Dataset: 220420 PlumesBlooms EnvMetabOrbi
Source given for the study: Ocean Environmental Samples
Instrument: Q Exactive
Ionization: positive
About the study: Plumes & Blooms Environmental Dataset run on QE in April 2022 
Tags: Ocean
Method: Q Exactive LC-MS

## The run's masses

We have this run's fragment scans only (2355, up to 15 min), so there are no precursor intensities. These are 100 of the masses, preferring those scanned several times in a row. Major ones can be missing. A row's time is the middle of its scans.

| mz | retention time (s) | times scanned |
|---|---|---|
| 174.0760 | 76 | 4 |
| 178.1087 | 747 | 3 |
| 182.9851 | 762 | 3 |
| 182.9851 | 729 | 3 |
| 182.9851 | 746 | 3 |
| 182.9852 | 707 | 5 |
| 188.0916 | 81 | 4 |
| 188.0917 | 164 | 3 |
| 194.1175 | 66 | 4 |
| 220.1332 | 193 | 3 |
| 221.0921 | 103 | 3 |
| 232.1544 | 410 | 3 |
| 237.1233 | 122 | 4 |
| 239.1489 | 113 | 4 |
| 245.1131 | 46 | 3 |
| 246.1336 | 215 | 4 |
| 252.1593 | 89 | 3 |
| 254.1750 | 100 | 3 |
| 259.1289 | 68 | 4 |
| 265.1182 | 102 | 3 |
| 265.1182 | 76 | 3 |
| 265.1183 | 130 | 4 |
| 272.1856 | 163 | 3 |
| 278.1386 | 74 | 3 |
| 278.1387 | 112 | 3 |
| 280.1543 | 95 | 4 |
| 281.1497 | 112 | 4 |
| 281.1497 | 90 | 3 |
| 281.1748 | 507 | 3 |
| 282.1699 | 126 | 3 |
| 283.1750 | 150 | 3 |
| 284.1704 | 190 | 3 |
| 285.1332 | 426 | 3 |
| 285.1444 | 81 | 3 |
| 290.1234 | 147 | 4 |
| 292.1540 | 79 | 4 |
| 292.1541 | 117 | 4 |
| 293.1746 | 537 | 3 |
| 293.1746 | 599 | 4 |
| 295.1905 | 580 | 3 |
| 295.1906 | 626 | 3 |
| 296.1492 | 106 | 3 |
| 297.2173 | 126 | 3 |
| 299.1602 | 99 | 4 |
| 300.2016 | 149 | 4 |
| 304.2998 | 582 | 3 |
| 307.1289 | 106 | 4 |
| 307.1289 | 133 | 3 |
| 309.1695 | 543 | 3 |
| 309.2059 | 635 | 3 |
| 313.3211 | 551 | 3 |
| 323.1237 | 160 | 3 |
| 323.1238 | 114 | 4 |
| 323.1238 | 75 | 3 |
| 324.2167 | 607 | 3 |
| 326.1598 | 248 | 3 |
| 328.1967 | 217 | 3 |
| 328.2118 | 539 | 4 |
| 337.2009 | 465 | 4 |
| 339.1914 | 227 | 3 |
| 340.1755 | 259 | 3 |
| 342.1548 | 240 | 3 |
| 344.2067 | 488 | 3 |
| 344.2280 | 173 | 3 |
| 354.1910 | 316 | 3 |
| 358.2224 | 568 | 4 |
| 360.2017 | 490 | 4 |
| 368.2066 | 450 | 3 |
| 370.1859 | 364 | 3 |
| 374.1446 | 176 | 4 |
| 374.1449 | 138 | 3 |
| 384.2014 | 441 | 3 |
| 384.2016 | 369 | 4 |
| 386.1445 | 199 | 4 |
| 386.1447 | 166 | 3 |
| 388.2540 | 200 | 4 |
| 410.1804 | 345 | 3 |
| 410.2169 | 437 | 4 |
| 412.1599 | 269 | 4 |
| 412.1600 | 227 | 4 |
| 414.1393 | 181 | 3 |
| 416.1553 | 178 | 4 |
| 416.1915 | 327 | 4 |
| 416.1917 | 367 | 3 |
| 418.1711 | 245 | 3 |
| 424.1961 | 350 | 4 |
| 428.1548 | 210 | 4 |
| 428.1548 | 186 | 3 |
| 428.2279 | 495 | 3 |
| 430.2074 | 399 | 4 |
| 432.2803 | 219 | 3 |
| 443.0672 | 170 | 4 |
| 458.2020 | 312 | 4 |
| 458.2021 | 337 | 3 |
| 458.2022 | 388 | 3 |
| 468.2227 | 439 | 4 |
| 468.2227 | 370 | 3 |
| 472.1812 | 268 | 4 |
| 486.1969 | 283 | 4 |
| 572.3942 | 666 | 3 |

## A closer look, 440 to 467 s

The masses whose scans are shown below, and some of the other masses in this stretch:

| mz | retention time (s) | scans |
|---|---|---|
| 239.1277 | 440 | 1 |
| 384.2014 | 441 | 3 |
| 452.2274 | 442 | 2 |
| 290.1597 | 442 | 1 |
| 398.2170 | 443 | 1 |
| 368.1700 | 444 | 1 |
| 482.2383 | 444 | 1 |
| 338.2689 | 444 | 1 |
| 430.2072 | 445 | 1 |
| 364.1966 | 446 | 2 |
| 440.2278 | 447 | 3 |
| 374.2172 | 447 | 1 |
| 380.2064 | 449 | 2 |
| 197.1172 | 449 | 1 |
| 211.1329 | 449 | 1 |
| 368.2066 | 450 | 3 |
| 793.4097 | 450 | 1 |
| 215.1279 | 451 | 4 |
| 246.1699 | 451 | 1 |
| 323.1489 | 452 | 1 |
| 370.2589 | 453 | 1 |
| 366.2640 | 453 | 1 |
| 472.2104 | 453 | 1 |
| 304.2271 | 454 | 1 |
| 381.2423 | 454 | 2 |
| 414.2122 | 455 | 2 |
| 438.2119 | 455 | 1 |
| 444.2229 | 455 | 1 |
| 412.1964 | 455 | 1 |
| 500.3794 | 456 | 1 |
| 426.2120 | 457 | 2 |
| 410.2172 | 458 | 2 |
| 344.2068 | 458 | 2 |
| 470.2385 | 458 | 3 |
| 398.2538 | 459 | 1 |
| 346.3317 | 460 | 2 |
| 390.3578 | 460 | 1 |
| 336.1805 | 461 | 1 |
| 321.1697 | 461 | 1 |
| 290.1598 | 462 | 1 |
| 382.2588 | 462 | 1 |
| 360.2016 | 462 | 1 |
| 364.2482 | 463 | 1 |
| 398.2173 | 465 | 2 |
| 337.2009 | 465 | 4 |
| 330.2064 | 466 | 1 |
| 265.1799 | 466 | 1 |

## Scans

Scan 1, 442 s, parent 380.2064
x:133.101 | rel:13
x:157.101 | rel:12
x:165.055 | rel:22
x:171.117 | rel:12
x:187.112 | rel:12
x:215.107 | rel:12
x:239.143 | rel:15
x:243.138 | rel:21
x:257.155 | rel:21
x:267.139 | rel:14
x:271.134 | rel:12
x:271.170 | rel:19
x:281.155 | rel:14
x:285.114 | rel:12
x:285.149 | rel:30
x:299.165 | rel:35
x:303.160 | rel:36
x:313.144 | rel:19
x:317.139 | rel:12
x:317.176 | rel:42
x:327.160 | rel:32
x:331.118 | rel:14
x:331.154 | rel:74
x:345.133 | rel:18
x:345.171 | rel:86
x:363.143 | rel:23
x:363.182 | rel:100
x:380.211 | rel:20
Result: Ion C20H30NO6+, likely [M+NH4]+ of C20H26O6; structure open.
Annotated peaks:
133.101 C10H13+
157.101 C12H13+
165.055 C9H9O3+
171.117 C13H15+
187.112 C13H15O+
215.107 C14H15O2+
239.143 C17H19O+
243.138 C16H19O2+
257.155 C17H21O2+
267.139 C18H19O2+
271.134 C17H19O3+
271.170 C18H23O2+
281.155 C19H21O2+
285.149 C18H21O3+
299.165 C19H23O3+
303.160 C18H23O4+
313.144 C19H21O4+
317.139 C18H21O5+
317.176 C19H25O4+
327.160 C20H23O4+
331.154 C19H23O5+
380.211 C20H30NO6+ (precursor)

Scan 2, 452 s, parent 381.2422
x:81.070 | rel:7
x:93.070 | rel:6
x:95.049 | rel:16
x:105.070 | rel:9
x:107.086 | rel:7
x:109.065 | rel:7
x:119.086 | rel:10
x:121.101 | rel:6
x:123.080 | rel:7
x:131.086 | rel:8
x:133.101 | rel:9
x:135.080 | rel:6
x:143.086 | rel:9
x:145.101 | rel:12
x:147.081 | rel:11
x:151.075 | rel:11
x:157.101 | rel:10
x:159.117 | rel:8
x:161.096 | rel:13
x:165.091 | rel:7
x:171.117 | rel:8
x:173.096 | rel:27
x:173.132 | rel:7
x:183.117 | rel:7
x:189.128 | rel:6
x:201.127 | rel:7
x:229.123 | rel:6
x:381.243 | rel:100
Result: The ion is C25H33O3+.
Annotated peaks:
81.070 C6H9+
93.070 C7H9+
95.049 C6H7O+
105.070 C8H9+
107.086 C8H11+
109.065 C7H9O+
119.086 C9H11+
121.101 C9H13+
123.080 C8H11O+
131.086 C10H11+
133.101 C10H13+
135.080 C9H11O+
143.086 C11H11+
145.101 C11H13+
147.081 C10H11O+
151.075 C9H11O2+
157.101 C12H13+
159.117 C12H15+
161.096 C11H13O+
165.091 C10H13O2+
171.117 C13H15+
173.096 C12H13O+
173.132 C13H17+
183.117 C14H15+
189.128 C13H17O+
201.127 C14H17O+
229.123 C15H17O2+
381.243 C25H33O3+ (precursor)

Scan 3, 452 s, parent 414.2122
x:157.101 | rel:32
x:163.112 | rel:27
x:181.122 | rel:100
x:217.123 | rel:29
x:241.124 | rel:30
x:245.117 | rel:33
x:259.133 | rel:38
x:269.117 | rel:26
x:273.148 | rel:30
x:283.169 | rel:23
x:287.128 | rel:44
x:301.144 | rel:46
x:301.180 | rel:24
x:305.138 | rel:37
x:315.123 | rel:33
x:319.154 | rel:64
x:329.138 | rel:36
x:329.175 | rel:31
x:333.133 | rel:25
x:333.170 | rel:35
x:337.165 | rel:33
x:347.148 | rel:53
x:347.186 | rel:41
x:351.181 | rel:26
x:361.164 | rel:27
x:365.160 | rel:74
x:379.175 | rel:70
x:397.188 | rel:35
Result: Ion C20H32NO8+, likely [M+NH4]+ of C20H28O8; structure open.
Annotated peaks:
157.101 C12H13+
163.112 C11H15O+
181.122 C11H17O2+
217.123 C14H17O2+
269.117 C17H17O3+
273.148 C17H21O3+
283.169 C19H23O2+
287.128 C17H19O4+
301.144 C18H21O4+
301.180 C19H25O3+
305.138 C17H21O5+
315.123 C18H19O5+
319.154 C18H23O5+
329.138 C19H21O5+
333.133 C18H21O6+
333.170 C19H25O5+
337.165 C18H25O6+
347.148 C19H23O6+
351.181 C19H27O6+
361.164 C20H25O6+
365.160 C19H25O7+
379.175 C20H27O7+

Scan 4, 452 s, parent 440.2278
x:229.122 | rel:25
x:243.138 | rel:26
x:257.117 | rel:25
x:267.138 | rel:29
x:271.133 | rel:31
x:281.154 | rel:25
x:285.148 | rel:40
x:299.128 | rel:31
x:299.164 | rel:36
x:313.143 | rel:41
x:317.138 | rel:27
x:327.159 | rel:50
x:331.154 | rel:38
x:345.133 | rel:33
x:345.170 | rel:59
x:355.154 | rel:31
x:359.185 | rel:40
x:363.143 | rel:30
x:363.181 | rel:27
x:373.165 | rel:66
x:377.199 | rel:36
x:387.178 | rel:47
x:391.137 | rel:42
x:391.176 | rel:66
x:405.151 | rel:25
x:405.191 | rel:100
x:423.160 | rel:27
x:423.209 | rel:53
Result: Ion C22H34NO8+, likely [M+NH4]+ of C22H30O8; structure open.
Annotated peaks:
229.122 C15H17O2+
243.138 C16H19O2+
281.154 C19H21O2+
299.164 C19H23O3+
313.143 C19H21O4+
327.159 C20H23O4+
331.154 C19H23O5+
345.133 C19H21O6+
345.170 C20H25O5+
355.154 C21H23O5+
359.185 C21H27O5+
363.143 C19H23O7+
363.181 C20H27O6+
373.165 C21H25O6+
391.176 C21H27O7+
405.191 C22H29O7+

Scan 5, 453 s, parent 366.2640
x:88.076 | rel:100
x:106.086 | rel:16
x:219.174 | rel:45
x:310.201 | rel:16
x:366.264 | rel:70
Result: The ion is C21H36NO4+.
Annotated peaks:
88.076 C4H10NO+
106.086 C4H12NO2+
219.174 C15H23O+
310.201 C17H28NO4+
366.264 C21H36NO4+ (precursor)

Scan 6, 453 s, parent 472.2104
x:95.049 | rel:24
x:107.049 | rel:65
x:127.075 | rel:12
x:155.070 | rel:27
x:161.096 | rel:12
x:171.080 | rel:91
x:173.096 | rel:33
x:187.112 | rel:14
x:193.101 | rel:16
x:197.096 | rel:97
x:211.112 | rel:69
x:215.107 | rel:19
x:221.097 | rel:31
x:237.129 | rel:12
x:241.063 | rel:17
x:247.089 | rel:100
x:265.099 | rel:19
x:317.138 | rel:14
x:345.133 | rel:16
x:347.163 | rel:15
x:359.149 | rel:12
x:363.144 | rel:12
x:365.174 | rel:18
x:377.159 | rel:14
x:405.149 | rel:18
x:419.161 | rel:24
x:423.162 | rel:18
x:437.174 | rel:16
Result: The ion is C23H35ClNO7+.
Annotated peaks:
95.049 C6H7O+
107.049 C7H7O+
127.075 C7H11O2+
155.070 C8H11O3+
161.096 C11H13O+
171.080 C12H11O+
173.096 C12H13O+
187.112 C13H15O+
193.101 C15H13+
197.096 C14H13O+
211.112 C15H15O+
215.107 C14H15O2+
221.097 C13H16ClN+•
241.063 C12H14ClO3+
247.089 C15H16ClO+
265.099 C15H18ClO2+
317.138 C15H24ClNO4+•
345.133 C16H24ClNO5+•
359.149 C17H26ClNO5+•
363.144 C16H26ClNO6+•
365.174 C17H30ClO6+
377.159 C17H28ClNO6+•
419.161 C23H28ClO5+
437.174 C23H30ClO6+

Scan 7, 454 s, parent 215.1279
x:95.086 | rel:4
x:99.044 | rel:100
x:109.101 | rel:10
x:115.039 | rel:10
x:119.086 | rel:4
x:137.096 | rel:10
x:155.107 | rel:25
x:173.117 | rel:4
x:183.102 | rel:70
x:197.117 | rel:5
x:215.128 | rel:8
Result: The ion is C11H19O4+. Likely class: Keto acids and derivatives.
Annotated peaks:
95.086 C7H11+
99.044 C5H7O2+
109.101 C8H13+
115.039 C5H7O3+
119.086 C9H11+
137.096 C9H13O+
155.107 C9H15O2+
173.117 C9H17O3+
183.102 C10H15O3+
197.117 C11H17O3+
215.128 C11H19O4+ (precursor)

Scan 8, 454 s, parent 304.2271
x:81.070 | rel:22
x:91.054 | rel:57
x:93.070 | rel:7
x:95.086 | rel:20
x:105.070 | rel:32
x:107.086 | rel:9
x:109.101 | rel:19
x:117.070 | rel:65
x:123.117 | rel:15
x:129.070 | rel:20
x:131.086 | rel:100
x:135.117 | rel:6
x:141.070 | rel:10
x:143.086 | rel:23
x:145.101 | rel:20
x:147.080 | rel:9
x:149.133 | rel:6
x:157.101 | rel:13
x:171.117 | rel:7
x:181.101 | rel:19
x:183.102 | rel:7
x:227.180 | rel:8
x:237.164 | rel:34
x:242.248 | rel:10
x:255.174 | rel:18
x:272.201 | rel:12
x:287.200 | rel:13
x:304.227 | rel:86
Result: The ion is C19H30NO2+.
Annotated peaks:
81.070 C6H9+
91.054 C7H7+
93.070 C7H9+
95.086 C7H11+
105.070 C8H9+
107.086 C8H11+
109.101 C8H13+
117.070 C9H9+
123.117 C9H15+
129.070 C10H9+
131.086 C10H11+
135.117 C10H15+
141.070 C11H9+
143.086 C11H11+
145.101 C11H13+
147.080 C10H11O+
149.133 C11H17+
157.101 C12H13+
171.117 C13H15+
227.180 C17H23+
237.164 C18H21+
255.174 C18H23O+
272.201 C18H26NO+
287.200 C19H27O2+
304.227 C19H30NO2+ (precursor)

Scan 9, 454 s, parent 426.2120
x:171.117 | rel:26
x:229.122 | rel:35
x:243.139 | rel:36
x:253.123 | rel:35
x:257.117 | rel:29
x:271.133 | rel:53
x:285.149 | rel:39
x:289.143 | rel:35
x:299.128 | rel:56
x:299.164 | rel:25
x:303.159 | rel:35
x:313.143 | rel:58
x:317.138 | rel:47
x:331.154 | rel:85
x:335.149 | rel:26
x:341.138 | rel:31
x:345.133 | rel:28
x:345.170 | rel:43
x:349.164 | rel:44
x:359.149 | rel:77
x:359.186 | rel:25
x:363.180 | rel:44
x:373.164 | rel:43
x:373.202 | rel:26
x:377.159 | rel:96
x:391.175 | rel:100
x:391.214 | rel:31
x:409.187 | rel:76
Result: Ion C21H32NO8+, likely [M+NH4]+ of C21H28O8; structure open.
Annotated peaks:
171.117 C13H15+
229.122 C15H17O2+
243.139 C16H19O2+
285.149 C18H21O3+
289.143 C17H21O4+
299.128 C18H19O4+
299.164 C19H23O3+
303.159 C18H23O4+
313.143 C19H21O4+
317.138 C18H21O5+
331.154 C19H23O5+
335.149 C18H23O6+
341.138 C20H21O5+
345.133 C19H21O6+
345.170 C20H25O5+
349.164 C19H25O6+
359.149 C20H23O6+
363.180 C20H27O6+
373.164 C21H25O6+
377.159 C20H25O7+
391.175 C21H27O7+

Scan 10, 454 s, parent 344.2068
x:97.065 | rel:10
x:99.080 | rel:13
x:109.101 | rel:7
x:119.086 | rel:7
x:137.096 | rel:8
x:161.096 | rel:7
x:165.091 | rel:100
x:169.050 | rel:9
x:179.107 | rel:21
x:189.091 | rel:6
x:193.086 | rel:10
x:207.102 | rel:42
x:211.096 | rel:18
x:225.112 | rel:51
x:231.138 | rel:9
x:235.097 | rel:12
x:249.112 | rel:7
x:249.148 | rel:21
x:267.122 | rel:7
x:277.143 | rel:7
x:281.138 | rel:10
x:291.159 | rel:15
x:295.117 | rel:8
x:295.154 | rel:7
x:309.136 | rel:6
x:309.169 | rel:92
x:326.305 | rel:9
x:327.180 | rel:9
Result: Ion C17H30NO6+, likely [M+NH4]+ of C17H26O6; structure open.
Annotated peaks:
97.065 C6H9O+
99.080 C6H11O+
109.101 C8H13+
119.086 C9H11+
137.096 C9H13O+
161.096 C11H13O+
165.091 C10H13O2+
169.050 C8H9O4+
179.107 C11H15O2+
189.091 C12H13O2+
211.096 C11H15O4+
225.112 C12H17O4+
231.138 C15H19O2+
249.112 C14H17O4+
249.148 C15H21O3+
267.122 C14H19O5+
277.143 C16H21O4+
281.138 C15H21O5+
291.159 C17H23O4+
295.154 C16H23O5+
309.169 C17H25O5+
327.180 C17H27O6+

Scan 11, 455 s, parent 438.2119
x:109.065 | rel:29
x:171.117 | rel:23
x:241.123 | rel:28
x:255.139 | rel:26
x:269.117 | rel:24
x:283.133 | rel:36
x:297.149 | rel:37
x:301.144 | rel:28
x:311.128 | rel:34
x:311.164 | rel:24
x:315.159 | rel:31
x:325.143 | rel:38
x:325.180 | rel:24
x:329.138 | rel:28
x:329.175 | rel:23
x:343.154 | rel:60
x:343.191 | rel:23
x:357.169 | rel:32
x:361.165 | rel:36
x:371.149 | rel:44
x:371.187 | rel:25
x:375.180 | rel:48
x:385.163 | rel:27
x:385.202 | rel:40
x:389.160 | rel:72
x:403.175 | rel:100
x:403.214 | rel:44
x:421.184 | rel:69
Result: Ion C22H32NO8+, likely [M+NH4]+ of C22H28O8; structure open.
Annotated peaks:
109.065 C7H9O+
171.117 C13H15+
241.123 C16H17O2+
255.139 C17H19O2+
297.149 C19H21O3+
301.144 C18H21O4+
311.128 C19H19O4+
311.164 C20H23O3+
315.159 C19H23O4+
325.143 C20H21O4+
325.180 C21H25O3+
329.138 C19H21O5+
329.175 C20H25O4+
343.154 C20H23O5+
343.191 C21H27O4+
357.169 C21H25O5+
361.165 C20H25O6+
371.149 C21H23O6+
375.180 C21H27O6+
389.160 C21H25O7+
403.175 C22H27O7+

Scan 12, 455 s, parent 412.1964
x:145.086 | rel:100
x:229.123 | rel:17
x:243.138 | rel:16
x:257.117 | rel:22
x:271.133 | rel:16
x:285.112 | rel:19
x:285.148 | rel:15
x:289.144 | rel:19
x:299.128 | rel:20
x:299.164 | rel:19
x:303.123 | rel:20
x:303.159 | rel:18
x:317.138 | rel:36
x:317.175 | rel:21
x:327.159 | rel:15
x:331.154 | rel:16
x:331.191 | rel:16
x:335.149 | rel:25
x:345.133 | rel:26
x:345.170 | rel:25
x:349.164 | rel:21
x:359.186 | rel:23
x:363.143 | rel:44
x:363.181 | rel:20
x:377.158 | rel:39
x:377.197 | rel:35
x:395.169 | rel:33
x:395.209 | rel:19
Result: Ion C20H30NO8+, likely [M+NH4]+ of C20H26O8; structure open.
Annotated peaks:
145.086 C7H13O3+
229.123 C15H17O2+
243.138 C16H19O2+
271.133 C17H19O3+
285.112 C17H17O4+
285.148 C18H21O3+
289.144 C17H21O4+
299.128 C18H19O4+
299.164 C19H23O3+
303.123 C17H19O5+
303.159 C18H23O4+
317.138 C18H21O5+
317.175 C19H25O4+
331.154 C19H23O5+
335.149 C18H23O6+
345.133 C19H21O6+
349.164 C19H25O6+
363.143 C19H23O7+
395.169 C20H27O8+

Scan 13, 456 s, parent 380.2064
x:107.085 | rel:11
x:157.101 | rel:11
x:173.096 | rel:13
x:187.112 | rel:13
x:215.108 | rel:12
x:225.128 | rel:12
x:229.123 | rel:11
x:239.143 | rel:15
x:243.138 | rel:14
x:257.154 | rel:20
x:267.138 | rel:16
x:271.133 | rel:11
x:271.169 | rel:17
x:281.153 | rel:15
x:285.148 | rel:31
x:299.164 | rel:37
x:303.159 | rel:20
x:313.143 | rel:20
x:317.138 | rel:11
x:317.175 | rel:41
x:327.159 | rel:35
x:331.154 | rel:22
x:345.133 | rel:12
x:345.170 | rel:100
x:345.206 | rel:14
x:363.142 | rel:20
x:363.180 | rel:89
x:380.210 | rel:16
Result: Ion C20H30NO6+, likely [M+NH4]+ of C20H26O6; structure open.
Annotated peaks:
107.085 C8H11+
157.101 C12H13+
173.096 C12H13O+
187.112 C13H15O+
215.108 C14H15O2+
229.123 C15H17O2+
239.143 C17H19O+
243.138 C16H19O2+
257.154 C17H21O2+
267.138 C18H19O2+
271.133 C17H19O3+
271.169 C18H23O2+
281.153 C19H21O2+
285.148 C18H21O3+
299.164 C19H23O3+
303.159 C18H23O4+
313.143 C19H21O4+
317.138 C18H21O5+
317.175 C19H25O4+
327.159 C20H23O4+
331.154 C19H23O5+
345.170 C20H25O5+
363.180 C20H27O6+
380.210 C20H30NO6+ (precursor)

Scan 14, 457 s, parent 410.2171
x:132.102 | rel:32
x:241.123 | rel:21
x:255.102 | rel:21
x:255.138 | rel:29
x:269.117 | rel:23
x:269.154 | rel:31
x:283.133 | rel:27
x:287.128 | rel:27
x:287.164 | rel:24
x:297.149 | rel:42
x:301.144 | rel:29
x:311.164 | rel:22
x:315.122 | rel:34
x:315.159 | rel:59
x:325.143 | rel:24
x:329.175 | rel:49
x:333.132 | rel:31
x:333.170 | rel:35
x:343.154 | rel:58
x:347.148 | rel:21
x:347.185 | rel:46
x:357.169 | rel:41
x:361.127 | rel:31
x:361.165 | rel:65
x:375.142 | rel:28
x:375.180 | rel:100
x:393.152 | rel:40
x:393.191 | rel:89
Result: The ion is C21H32NO7+.
Annotated peaks:
269.154 C18H21O2+
283.133 C18H19O3+
287.164 C18H23O3+
297.149 C19H21O3+
301.144 C18H21O4+
311.164 C20H23O3+
315.122 C18H19O5+
315.159 C19H23O4+
325.143 C20H21O4+
329.175 C20H25O4+
333.132 C18H21O6+
333.170 C19H25O5+
343.154 C20H23O5+
347.148 C19H23O6+
347.185 C20H27O5+
357.169 C21H25O5+
361.165 C20H25O6+
375.180 C21H27O6+
393.191 C21H29O7+

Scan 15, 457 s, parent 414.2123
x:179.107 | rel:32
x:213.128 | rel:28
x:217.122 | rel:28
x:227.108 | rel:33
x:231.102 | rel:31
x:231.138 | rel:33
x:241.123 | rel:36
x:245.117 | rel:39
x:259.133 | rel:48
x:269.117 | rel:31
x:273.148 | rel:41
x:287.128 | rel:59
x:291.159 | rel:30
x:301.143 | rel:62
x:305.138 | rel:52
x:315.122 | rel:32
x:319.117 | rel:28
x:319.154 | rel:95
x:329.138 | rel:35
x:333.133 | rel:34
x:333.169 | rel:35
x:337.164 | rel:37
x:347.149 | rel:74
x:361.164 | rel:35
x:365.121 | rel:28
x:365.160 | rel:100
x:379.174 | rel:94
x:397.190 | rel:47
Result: Ion C20H32NO8+, likely [M+NH4]+ of C20H28O8; structure open.
Annotated peaks:
179.107 C11H15O2+
213.128 C15H17O+
217.122 C14H17O2+
227.108 C15H15O2+
231.138 C15H19O2+
269.117 C17H17O3+
273.148 C17H21O3+
287.128 C17H19O4+
291.159 C17H23O4+
301.143 C18H21O4+
305.138 C17H21O5+
315.122 C18H19O5+
319.117 C17H19O6+
319.154 C18H23O5+
329.138 C19H21O5+
333.133 C18H21O6+
333.169 C19H25O5+
337.164 C18H25O6+
347.149 C19H23O6+
365.160 C19H25O7+
379.174 C20H27O7+

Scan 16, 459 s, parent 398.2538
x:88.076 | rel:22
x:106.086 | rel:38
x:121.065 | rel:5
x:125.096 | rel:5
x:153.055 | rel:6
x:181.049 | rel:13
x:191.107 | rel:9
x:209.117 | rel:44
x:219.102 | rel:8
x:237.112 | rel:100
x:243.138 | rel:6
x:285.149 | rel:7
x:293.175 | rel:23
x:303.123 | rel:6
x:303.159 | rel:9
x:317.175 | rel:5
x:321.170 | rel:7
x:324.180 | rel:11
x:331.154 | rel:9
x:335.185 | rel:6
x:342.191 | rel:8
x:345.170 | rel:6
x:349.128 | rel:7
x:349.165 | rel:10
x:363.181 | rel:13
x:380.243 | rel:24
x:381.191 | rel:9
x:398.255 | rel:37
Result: Ion formula probably C21H36NO6+.
Annotated peaks:
88.076 C4H10NO+
106.086 C4H12NO2+
121.065 C8H9O+
125.096 C8H13O+
153.055 C8H9O3+
181.049 C9H9O4+
191.107 C12H15O2+
209.117 C12H17O3+
237.112 C13H17O4+
285.149 C18H21O3+
293.175 C17H25O4+
303.159 C18H23O4+
317.175 C19H25O4+
321.170 C18H25O5+
324.180 C17H26NO5+
335.185 C19H27O5+
342.191 C17H28NO6+
380.243 C21H34NO5+
398.255 C21H36NO6+ (precursor)

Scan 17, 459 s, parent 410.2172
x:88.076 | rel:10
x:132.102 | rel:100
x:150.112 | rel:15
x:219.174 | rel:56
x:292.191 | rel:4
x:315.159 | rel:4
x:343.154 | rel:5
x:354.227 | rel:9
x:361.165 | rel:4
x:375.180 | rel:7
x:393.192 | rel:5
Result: The ion is C21H32NO7+.
Annotated peaks:
150.112 C6H16NO3+
219.174 C15H23O+
292.191 C17H26NO3+
315.159 C19H23O4+
343.154 C20H23O5+
354.227 C19H32NO5+
361.165 C20H25O6+
375.180 C21H27O6+
393.192 C21H29O7+

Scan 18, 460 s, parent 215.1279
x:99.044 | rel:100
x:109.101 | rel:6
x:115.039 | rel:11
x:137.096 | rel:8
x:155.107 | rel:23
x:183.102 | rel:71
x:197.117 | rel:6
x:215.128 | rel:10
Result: The ion is C11H19O4+. Likely class: Keto acids and derivatives.
Annotated peaks:
99.044 C5H7O2+
109.101 C8H13+
115.039 C5H7O3+
137.096 C9H13O+
155.107 C9H15O2+
183.102 C10H15O3+
197.117 C11H17O3+
215.128 C11H19O4+ (precursor)

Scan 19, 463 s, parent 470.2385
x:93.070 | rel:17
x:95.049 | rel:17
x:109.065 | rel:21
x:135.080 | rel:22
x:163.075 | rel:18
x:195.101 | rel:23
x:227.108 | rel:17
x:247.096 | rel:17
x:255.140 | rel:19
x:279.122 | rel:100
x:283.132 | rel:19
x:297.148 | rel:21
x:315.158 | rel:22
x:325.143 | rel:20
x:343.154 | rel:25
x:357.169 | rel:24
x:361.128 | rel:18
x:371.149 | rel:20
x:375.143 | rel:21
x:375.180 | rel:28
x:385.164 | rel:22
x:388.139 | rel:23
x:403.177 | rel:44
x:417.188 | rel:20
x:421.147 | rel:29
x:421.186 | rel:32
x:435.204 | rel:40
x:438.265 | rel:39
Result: Ion C23H36NO9+, likely [M+NH4]+ of C23H32O9; structure open.
Annotated peaks:
93.070 C7H9+
95.049 C6H7O+
109.065 C7H9O+
135.080 C9H11O+
163.075 C10H11O2+
195.101 C11H15O3+
247.096 C14H15O4+
279.122 C15H19O5+
325.143 C20H21O4+
343.154 C20H23O5+
357.169 C21H25O5+
371.149 C21H23O6+
375.180 C21H27O6+
385.164 C22H25O6+
421.186 C22H29O8+

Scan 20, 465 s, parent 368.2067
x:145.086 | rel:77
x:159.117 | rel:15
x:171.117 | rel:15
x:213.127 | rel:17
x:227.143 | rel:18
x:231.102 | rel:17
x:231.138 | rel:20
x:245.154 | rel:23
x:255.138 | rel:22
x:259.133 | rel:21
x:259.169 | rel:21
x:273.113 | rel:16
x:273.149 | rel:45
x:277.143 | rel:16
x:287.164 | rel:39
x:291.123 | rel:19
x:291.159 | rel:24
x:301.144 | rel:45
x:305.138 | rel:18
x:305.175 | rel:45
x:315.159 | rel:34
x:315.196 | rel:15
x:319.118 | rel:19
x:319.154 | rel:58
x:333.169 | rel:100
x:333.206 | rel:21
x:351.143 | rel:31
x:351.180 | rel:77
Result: Ion C19H30NO6+, likely [M+NH4]+ of C19H26O6; structure open.
Annotated peaks:
145.086 C7H13O3+
159.117 C12H15+
171.117 C13H15+
227.143 C16H19O+
231.138 C15H19O2+
245.154 C16H21O2+
255.138 C17H19O2+
259.133 C16H19O3+
259.169 C17H23O2+
273.113 C16H17O4+
273.149 C17H21O3+
277.143 C16H21O4+
287.164 C18H23O3+
291.123 C16H19O5+
291.159 C17H23O4+
301.144 C18H21O4+
305.138 C17H21O5+
305.175 C18H25O4+
315.159 C19H23O4+
319.154 C18H23O5+
333.169 C19H25O5+
351.180 C19H27O6+

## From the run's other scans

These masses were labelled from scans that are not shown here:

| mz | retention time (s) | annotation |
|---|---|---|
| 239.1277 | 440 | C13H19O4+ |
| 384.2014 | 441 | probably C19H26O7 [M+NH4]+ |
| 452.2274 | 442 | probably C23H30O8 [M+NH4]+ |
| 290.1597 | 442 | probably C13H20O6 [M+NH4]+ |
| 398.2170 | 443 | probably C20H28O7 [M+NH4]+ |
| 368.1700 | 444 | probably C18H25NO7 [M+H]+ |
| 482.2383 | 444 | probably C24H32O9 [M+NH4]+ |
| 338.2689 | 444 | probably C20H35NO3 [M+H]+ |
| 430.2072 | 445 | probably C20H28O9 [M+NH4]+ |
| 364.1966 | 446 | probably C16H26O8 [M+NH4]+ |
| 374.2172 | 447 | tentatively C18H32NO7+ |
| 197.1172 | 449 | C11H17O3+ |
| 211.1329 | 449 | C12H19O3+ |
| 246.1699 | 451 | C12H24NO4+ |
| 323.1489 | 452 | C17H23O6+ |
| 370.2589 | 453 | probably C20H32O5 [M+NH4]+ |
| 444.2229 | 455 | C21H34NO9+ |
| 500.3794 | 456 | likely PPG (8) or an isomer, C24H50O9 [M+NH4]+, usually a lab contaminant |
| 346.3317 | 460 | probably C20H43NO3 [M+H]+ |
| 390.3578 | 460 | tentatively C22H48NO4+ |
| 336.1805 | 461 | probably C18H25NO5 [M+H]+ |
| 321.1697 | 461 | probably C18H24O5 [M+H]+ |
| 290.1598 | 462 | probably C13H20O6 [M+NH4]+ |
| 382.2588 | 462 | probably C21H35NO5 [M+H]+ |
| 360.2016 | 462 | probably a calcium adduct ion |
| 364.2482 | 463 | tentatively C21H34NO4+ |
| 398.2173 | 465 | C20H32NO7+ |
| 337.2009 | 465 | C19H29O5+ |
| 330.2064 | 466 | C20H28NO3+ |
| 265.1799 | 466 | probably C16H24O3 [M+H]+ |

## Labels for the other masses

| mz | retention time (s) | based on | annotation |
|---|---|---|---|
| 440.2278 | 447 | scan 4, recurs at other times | probably C22H30O8 [M+NH4]+ (perhaps background, or a peak's tail) |
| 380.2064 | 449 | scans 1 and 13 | probably C20H26O6 [M+NH4]+ |
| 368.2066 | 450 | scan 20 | probably C19H26O6 [M+NH4]+ |
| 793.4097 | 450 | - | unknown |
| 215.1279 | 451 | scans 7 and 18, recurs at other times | C11H19O4+ (perhaps background, or a peak's tail) |
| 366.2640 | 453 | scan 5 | C21H36NO4+ |
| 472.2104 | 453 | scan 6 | C23H35ClNO7+ |
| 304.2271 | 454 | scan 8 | C19H30NO2+ |
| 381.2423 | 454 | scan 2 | C25H33O3+ |
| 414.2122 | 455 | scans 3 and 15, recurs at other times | probably C20H28O8 [M+NH4]+ (perhaps background, or a peak's tail) |
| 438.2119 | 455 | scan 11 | probably C22H28O8 [M+NH4]+ |
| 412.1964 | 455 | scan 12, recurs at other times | probably C20H26O8 [M+NH4]+ (perhaps background, or a peak's tail) |
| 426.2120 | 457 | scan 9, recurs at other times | probably C21H28O8 [M+NH4]+ (perhaps background, or a peak's tail) |
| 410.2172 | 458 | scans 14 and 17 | C21H32NO7+ |
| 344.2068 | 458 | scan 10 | probably C17H26O6 [M+NH4]+ |
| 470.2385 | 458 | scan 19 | probably C23H32O9 [M+NH4]+ |
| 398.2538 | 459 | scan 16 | tentatively C21H36NO6+ |